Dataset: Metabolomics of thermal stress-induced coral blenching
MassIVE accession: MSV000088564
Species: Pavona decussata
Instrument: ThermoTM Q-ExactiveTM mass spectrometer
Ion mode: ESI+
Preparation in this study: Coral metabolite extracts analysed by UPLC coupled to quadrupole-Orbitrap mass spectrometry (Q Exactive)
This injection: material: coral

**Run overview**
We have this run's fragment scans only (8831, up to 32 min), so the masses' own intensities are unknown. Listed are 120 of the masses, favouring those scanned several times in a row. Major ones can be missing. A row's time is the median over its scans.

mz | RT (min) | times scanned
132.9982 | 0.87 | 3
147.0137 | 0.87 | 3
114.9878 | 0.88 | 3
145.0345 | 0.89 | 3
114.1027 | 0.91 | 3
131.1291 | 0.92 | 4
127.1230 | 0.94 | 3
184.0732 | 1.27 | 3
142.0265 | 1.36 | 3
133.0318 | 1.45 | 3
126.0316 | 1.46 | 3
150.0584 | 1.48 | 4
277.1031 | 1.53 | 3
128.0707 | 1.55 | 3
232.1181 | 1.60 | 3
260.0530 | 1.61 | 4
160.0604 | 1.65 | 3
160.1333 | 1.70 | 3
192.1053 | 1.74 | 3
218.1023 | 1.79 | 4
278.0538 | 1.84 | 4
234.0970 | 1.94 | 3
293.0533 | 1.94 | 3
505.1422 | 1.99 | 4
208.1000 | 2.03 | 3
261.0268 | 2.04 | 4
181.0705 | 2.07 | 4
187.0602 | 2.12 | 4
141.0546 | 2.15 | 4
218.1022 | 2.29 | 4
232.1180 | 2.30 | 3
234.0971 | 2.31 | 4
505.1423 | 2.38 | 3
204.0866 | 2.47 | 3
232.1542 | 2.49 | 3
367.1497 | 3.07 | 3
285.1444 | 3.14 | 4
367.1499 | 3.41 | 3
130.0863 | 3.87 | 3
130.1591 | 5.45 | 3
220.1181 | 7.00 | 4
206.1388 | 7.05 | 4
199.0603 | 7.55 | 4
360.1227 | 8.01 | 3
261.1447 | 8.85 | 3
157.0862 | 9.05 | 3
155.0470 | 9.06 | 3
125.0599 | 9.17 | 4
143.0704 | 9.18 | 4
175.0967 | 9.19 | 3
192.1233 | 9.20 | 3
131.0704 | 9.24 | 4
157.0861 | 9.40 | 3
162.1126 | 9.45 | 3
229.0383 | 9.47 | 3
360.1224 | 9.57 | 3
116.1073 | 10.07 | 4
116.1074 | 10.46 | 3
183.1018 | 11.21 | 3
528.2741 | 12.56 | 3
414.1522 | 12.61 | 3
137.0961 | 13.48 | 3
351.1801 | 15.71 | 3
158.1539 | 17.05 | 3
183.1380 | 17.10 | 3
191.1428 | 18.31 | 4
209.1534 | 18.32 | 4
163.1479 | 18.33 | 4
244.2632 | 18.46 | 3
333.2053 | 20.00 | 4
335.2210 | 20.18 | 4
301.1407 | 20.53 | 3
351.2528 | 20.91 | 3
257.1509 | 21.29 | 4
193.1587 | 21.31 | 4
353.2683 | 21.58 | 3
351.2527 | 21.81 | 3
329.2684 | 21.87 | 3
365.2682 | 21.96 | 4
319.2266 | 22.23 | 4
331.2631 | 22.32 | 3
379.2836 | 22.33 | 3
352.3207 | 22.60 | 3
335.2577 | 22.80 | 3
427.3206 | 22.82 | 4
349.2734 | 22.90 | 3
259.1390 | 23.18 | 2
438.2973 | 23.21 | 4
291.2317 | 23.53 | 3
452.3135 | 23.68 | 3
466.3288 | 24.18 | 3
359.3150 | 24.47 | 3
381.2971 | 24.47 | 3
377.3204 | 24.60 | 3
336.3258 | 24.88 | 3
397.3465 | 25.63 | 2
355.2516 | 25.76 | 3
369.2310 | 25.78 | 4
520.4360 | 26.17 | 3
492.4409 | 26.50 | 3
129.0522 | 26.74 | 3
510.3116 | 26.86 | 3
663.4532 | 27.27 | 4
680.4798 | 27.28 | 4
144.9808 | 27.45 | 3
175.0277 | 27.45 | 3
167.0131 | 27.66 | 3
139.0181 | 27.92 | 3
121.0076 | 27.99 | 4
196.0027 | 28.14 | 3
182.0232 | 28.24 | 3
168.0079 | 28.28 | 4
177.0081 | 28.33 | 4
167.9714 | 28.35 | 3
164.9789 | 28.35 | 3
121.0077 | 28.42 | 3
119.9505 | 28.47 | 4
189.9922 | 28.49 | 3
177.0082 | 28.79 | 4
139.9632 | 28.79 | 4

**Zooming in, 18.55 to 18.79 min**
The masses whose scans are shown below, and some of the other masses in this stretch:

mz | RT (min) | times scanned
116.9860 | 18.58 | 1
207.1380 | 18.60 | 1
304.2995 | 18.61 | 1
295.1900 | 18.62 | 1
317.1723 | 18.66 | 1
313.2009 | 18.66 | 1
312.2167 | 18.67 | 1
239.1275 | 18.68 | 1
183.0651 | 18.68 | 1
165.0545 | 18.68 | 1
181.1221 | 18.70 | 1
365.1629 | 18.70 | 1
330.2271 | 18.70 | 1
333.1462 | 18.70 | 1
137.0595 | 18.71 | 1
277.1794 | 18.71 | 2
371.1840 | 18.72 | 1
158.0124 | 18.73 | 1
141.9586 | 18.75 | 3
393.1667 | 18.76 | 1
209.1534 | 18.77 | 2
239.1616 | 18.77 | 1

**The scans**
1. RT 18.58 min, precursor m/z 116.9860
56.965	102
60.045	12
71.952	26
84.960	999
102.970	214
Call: Likely inorganic or metal-containing ion.

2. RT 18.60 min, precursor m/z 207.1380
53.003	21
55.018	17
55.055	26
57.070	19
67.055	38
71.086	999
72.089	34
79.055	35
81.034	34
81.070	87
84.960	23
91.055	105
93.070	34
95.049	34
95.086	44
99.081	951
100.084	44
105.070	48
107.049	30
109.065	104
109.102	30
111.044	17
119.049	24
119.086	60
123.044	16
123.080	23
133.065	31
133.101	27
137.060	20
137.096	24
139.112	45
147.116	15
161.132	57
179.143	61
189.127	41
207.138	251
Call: Ion formula C13H19O2+; adduct and structure open.
Annotated peaks: 207.138 = C13H19O2+ (precursor); 189.127 = C13H17O+ loss of H2O; 179.143 = C12H19O+ loss of CO; 161.132 = C12H17+ loss of CH2O2; 139.112 = C9H15O+ loss of C4H4O; 119.086 = C9H11+ loss of C4H8O2; 109.065 = C7H9O+ loss of C6H10O; 105.070 = C8H9+ loss of C5H10O2; 99.081 = C6H11O+ loss of C7H8O; 95.086 = C7H11+ loss of C6H8O2; 91.055 = C7H7+ loss of C6H12O2; 81.070 = C6H9+ loss of C7H10O2; 71.086 = C5H11+ loss of C8H8O2

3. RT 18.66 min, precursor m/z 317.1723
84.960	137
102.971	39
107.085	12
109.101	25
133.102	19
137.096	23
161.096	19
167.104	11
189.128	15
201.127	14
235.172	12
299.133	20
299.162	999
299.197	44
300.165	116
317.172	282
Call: Likely formula C17H26O4 ([M+Na]+, ion C17H26NaO4+).
Annotated peaks: 317.172 = C17H26NaO4+ (precursor); 299.162 = C17H24NaO3+ loss of H2O
Candidates for C17H26O4 [M+Na]+, with the chance of each: 2-decyl-4,6-dihydroxybenzoic acid, CCCCCCCCCCc1cc(O)cc(O)c1C(=O)O (0.06); 2-hydroxy-6-(10-hydroxydecyl)benzoic acid, O=C(O)c1c(O)cccc1CCCCCCCCCCO (0.04); other (0.90)

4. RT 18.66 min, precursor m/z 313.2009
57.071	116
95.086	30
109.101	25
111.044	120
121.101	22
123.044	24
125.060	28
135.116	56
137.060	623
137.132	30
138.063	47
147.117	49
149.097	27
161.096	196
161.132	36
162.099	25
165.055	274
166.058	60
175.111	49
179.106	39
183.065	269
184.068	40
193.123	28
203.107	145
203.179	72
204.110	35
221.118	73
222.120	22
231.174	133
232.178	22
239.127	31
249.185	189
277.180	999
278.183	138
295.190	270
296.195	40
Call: Ion formula C17H29O5+; adduct and structure open.
Annotated peaks: 295.190 = C17H27O4+ loss of H2O; 277.180 = C17H25O3+ loss of 2 H2O; 249.185 = C16H25O2+ loss of CH2O2 + H2O; 231.174 = C16H23O+; 203.179 = C15H23+ loss of C2H6O5; 183.065 = C9H11O4+ loss of C8H18O; 165.055 = C9H9O3+; 161.096 = C11H13O+; 147.117 = C11H15+ loss of C6H14O5; 137.060 = C8H9O2+ loss of C9H20O3; 135.116 = C10H15+ loss of C7H14O5; 111.044 = C6H7O2+; 57.071 = C4H9+

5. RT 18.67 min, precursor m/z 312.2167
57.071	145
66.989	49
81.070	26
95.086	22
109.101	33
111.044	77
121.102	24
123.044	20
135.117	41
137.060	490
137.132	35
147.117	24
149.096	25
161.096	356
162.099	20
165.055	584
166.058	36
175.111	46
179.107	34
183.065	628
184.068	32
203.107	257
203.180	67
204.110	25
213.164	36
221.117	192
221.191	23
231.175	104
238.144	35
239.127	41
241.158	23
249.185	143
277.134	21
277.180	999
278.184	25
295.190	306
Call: Comes out with scan 3, and the two masses fit one molecule, C17H26O4, as [M+Na]+ there and [M+NH4]+ here. The ion is then C17H30NO4+.
Annotated peaks: 295.190 = C17H27O4+ loss of NH3; 277.180 = C17H25O3+ loss of H2O + NH3; 249.185 = C16H25O2+ loss of CH5NO2; 231.175 = C16H23O+; 203.180 = C15H23+ loss of C2H7NO4; 183.065 = C9H11O4+ loss of C8H19N; 165.055 = C9H9O3+; 161.096 = C11H13O+; 137.060 = C8H9O2+ loss of C9H21NO2; 135.117 = C10H15+ loss of C7H15NO4; 111.044 = C6H7O2+; 57.071 = C4H9+

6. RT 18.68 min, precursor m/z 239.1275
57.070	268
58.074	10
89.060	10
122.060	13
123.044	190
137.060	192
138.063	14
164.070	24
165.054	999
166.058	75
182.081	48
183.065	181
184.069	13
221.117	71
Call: Ion formula C13H19O4+; adduct and structure open.
Annotated peaks: 221.117 = C13H17O3+ loss of H2O; 183.065 = C9H11O4+ loss of C4H8; 165.054 = C9H9O3+ loss of C4H10O; 137.060 = C8H9O2+ loss of C5H10O2; 123.044 = C7H7O2+ loss of C6H12O2; 57.070 = C4H9+ loss of C9H10O4

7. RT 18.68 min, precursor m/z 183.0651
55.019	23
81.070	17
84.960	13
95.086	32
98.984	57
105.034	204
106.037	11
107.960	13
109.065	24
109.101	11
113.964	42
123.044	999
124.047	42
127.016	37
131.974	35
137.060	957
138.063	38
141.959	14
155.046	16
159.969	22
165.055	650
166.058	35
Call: Ion formula C9H11O4+; adduct and structure open.
Annotated peaks: 165.055 = C9H9O3+ loss of H2O; 137.060 = C8H9O2+ loss of CH2O2; 123.044 = C7H7O2+ loss of C2H4O2; 105.034 = C7H5O+ loss of C2H6O3

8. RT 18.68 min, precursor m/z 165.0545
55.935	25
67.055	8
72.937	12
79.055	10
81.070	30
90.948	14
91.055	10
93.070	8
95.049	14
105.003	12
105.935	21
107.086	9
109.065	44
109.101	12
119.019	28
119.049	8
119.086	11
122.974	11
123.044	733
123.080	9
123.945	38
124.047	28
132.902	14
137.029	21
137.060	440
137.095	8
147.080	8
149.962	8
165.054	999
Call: Ion formula C9H9O3+; adduct and structure open.
Annotated peaks: 165.054 = C9H9O3+ (precursor); 137.060 = C8H9O2+ loss of CO; 123.044 = C7H7O2+ loss of C2H2O; 109.065 = C7H9O+ loss of C2O2; 81.070 = C6H9+ loss of C3O3

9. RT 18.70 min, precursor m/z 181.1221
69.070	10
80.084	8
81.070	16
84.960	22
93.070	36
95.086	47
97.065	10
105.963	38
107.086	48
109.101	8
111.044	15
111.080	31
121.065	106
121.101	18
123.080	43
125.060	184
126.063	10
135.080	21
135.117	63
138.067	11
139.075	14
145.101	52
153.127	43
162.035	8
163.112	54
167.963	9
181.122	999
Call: Likely formula C11H16O2 ([M+H]+, ion C11H17O2+).
Annotated peaks: 181.122 = C11H17O2+ (precursor); 163.112 = C11H15O+ loss of H2O; 153.127 = C10H17O+ loss of CO; 145.101 = C11H13+ loss of 2 H2O; 139.075 = C8H11O2+ loss of C3H6; 135.117 = C10H15+ loss of CH2O2; 135.080 = C9H11O+ loss of C2H6O; 125.060 = C7H9O2+ loss of C4H8; 123.080 = C8H11O+ loss of C3H6O; 121.101 = C9H13+ loss of C2H4O2; 121.065 = C8H9O+ loss of C3H8O; 111.080 = C7H11O+ loss of C4H6O; 111.044 = C6H7O2+ loss of C5H10; 109.101 = C8H13+ loss of C3H4O2; 107.086 = C8H11+ loss of C3H6O2; 97.065 = C6H9O+ loss of C5H8O; 95.086 = C7H11+ loss of C4H6O2; 93.070 = C7H9+ loss of C4H8O2; 81.070 = C6H9+ loss of C5H8O2; 69.070 = C5H9+ loss of C6H8O2

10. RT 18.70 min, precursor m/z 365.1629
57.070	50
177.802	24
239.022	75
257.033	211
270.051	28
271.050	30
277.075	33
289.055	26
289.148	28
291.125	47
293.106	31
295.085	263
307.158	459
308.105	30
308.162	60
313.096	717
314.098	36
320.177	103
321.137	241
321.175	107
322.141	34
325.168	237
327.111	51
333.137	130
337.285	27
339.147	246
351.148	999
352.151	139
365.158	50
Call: Likely metal adduct ion.

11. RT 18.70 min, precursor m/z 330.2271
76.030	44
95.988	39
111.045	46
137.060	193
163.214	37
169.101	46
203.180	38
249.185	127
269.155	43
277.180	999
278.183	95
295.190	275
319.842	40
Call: Likely formula C17H28O5 ([M+NH4]+, ion C17H32NO5+).
Annotated peaks: 295.190 = C17H27O4+ loss of H2O + NH3; 277.180 = C17H25O3+ loss of 2 H2O + NH3; 249.185 = C16H25O2+; 169.101 = C13H13+; 137.060 = C8H9O2+; 111.045 = C6H7O2+
Candidates for C17H28O5 [M+NH4]+, with the chance of each: 11-(2-hydroxy-3,4-dimethyl-5-oxofuran-2-yl)undecanoic acid, CC1=C(C)C(O)(CCCCCCCCCCC(=O)O)OC1=O (0.41); O=C(O)CCCCCCCCCCCCC1=CC(=O)OC1O (in silico) (0.03); other (0.56)

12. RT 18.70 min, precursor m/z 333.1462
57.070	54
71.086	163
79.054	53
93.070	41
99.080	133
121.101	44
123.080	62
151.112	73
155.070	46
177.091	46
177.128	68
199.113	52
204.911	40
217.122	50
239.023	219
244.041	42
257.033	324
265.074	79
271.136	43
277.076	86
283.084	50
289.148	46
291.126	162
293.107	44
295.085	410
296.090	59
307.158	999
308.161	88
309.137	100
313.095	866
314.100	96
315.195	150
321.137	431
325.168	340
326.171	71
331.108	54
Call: Comes out with scan 3, and together they fit one molecule, C17H26O4, as [M+Na]+ there and [M+K]+ here. From this scan alone: By mass alone: 151.112 C10H15O+, 99.080 C6H11O+, 79.054 C6H7+, 71.086 C5H11+, 57.070 C4H9+.

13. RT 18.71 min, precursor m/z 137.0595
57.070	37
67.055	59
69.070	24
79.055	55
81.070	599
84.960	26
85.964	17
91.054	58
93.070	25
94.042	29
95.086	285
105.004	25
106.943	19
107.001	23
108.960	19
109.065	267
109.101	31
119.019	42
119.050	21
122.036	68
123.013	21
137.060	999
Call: Ion formula C8H9O2+; adduct and structure open. May be an in-source fragment.
Annotated peaks: 137.060 = C8H9O2+ (precursor); 122.036 = C7H6O2+•; 109.065 = C7H9O+ loss of CO; 93.070 = C7H9+ loss of CO2; 91.054 = C7H7+ loss of CH2O2; 81.070 = C6H9+ loss of C2O2; 79.055 = C6H7+ loss of C2H2O2; 67.055 = C5H7+ loss of C3H2O2

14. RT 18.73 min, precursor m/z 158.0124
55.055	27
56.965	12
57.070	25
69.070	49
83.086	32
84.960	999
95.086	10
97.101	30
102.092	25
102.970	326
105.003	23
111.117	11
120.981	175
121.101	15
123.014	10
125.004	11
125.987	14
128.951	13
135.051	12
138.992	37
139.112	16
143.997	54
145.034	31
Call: Reads as calcium adduct ion (CaC4H8NO3+).

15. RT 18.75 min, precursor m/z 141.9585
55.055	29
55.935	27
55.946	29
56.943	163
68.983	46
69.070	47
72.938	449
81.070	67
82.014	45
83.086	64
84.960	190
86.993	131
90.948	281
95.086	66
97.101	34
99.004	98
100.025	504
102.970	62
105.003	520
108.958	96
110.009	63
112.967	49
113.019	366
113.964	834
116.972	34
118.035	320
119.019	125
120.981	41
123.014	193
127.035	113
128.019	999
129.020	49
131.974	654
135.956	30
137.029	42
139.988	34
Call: Reads as iron adduct ion (FeC3H4NO2+).

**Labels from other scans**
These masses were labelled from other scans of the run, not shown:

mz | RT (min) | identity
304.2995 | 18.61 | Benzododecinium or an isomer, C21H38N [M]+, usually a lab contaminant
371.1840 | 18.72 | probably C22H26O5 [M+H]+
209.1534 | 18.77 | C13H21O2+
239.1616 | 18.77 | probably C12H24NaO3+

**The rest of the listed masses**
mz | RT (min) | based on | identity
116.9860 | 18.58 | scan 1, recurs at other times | probably an inorganic or metal-containing ion (perhaps background, or a peak's tail)
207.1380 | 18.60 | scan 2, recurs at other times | C13H19O2+ (perhaps background, or a peak's tail)
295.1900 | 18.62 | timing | probably [M+H]+ of the molecule that gives 317.1723 (C17H26O4)
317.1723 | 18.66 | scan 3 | probably C17H26O4 [M+Na]+
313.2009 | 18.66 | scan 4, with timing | probably [M+H]+ of the molecule that gives 330.2271 (C17H28O5)
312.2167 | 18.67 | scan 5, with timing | probably [M+NH4]+ of the molecule that gives 317.1723 (C17H26O4)
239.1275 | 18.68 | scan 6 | C13H19O4+
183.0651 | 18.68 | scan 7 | C9H11O4+
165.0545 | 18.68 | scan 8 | C9H9O3+
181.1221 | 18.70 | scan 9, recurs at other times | probably C11H16O2 [M+H]+ (perhaps background, or a peak's tail)
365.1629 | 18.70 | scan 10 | probably a metal adduct ion
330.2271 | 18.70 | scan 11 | probably C17H28O5 [M+NH4]+
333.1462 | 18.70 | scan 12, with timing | probably [M+K]+ of the molecule that gives 317.1723 (C17H26O4)
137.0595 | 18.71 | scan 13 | C8H9O2+
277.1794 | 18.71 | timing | probably [M+H-2H2O]+ of the molecule that gives 330.2271 (C17H28O5)
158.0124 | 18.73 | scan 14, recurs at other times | probably a calcium adduct ion (perhaps background, or a peak's tail)
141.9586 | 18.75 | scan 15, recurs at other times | probably an iron adduct ion (perhaps background, or a peak's tail)
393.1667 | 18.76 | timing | probably [M+Na]+ of the molecule that gives 371.1840 (C22H26O5)

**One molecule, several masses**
- At 18.66 min, 4 masses probably come from one molecule, C17H26O4: 317.1723 [M+Na]+, 295.1900 [M+H]+, 312.2167 [M+NH4]+ and 333.1462 [M+K]+.
- At 18.70 min, 3 masses probably come from one molecule, C17H28O5: 330.2271 [M+NH4]+, 313.2009 [M+H]+ and 277.1794 [M+H-2H2O]+.
- At 18.72 min, 2 masses probably come from one molecule, C22H26O5: 371.1840 [M+H]+ and 393.1667 [M+Na]+.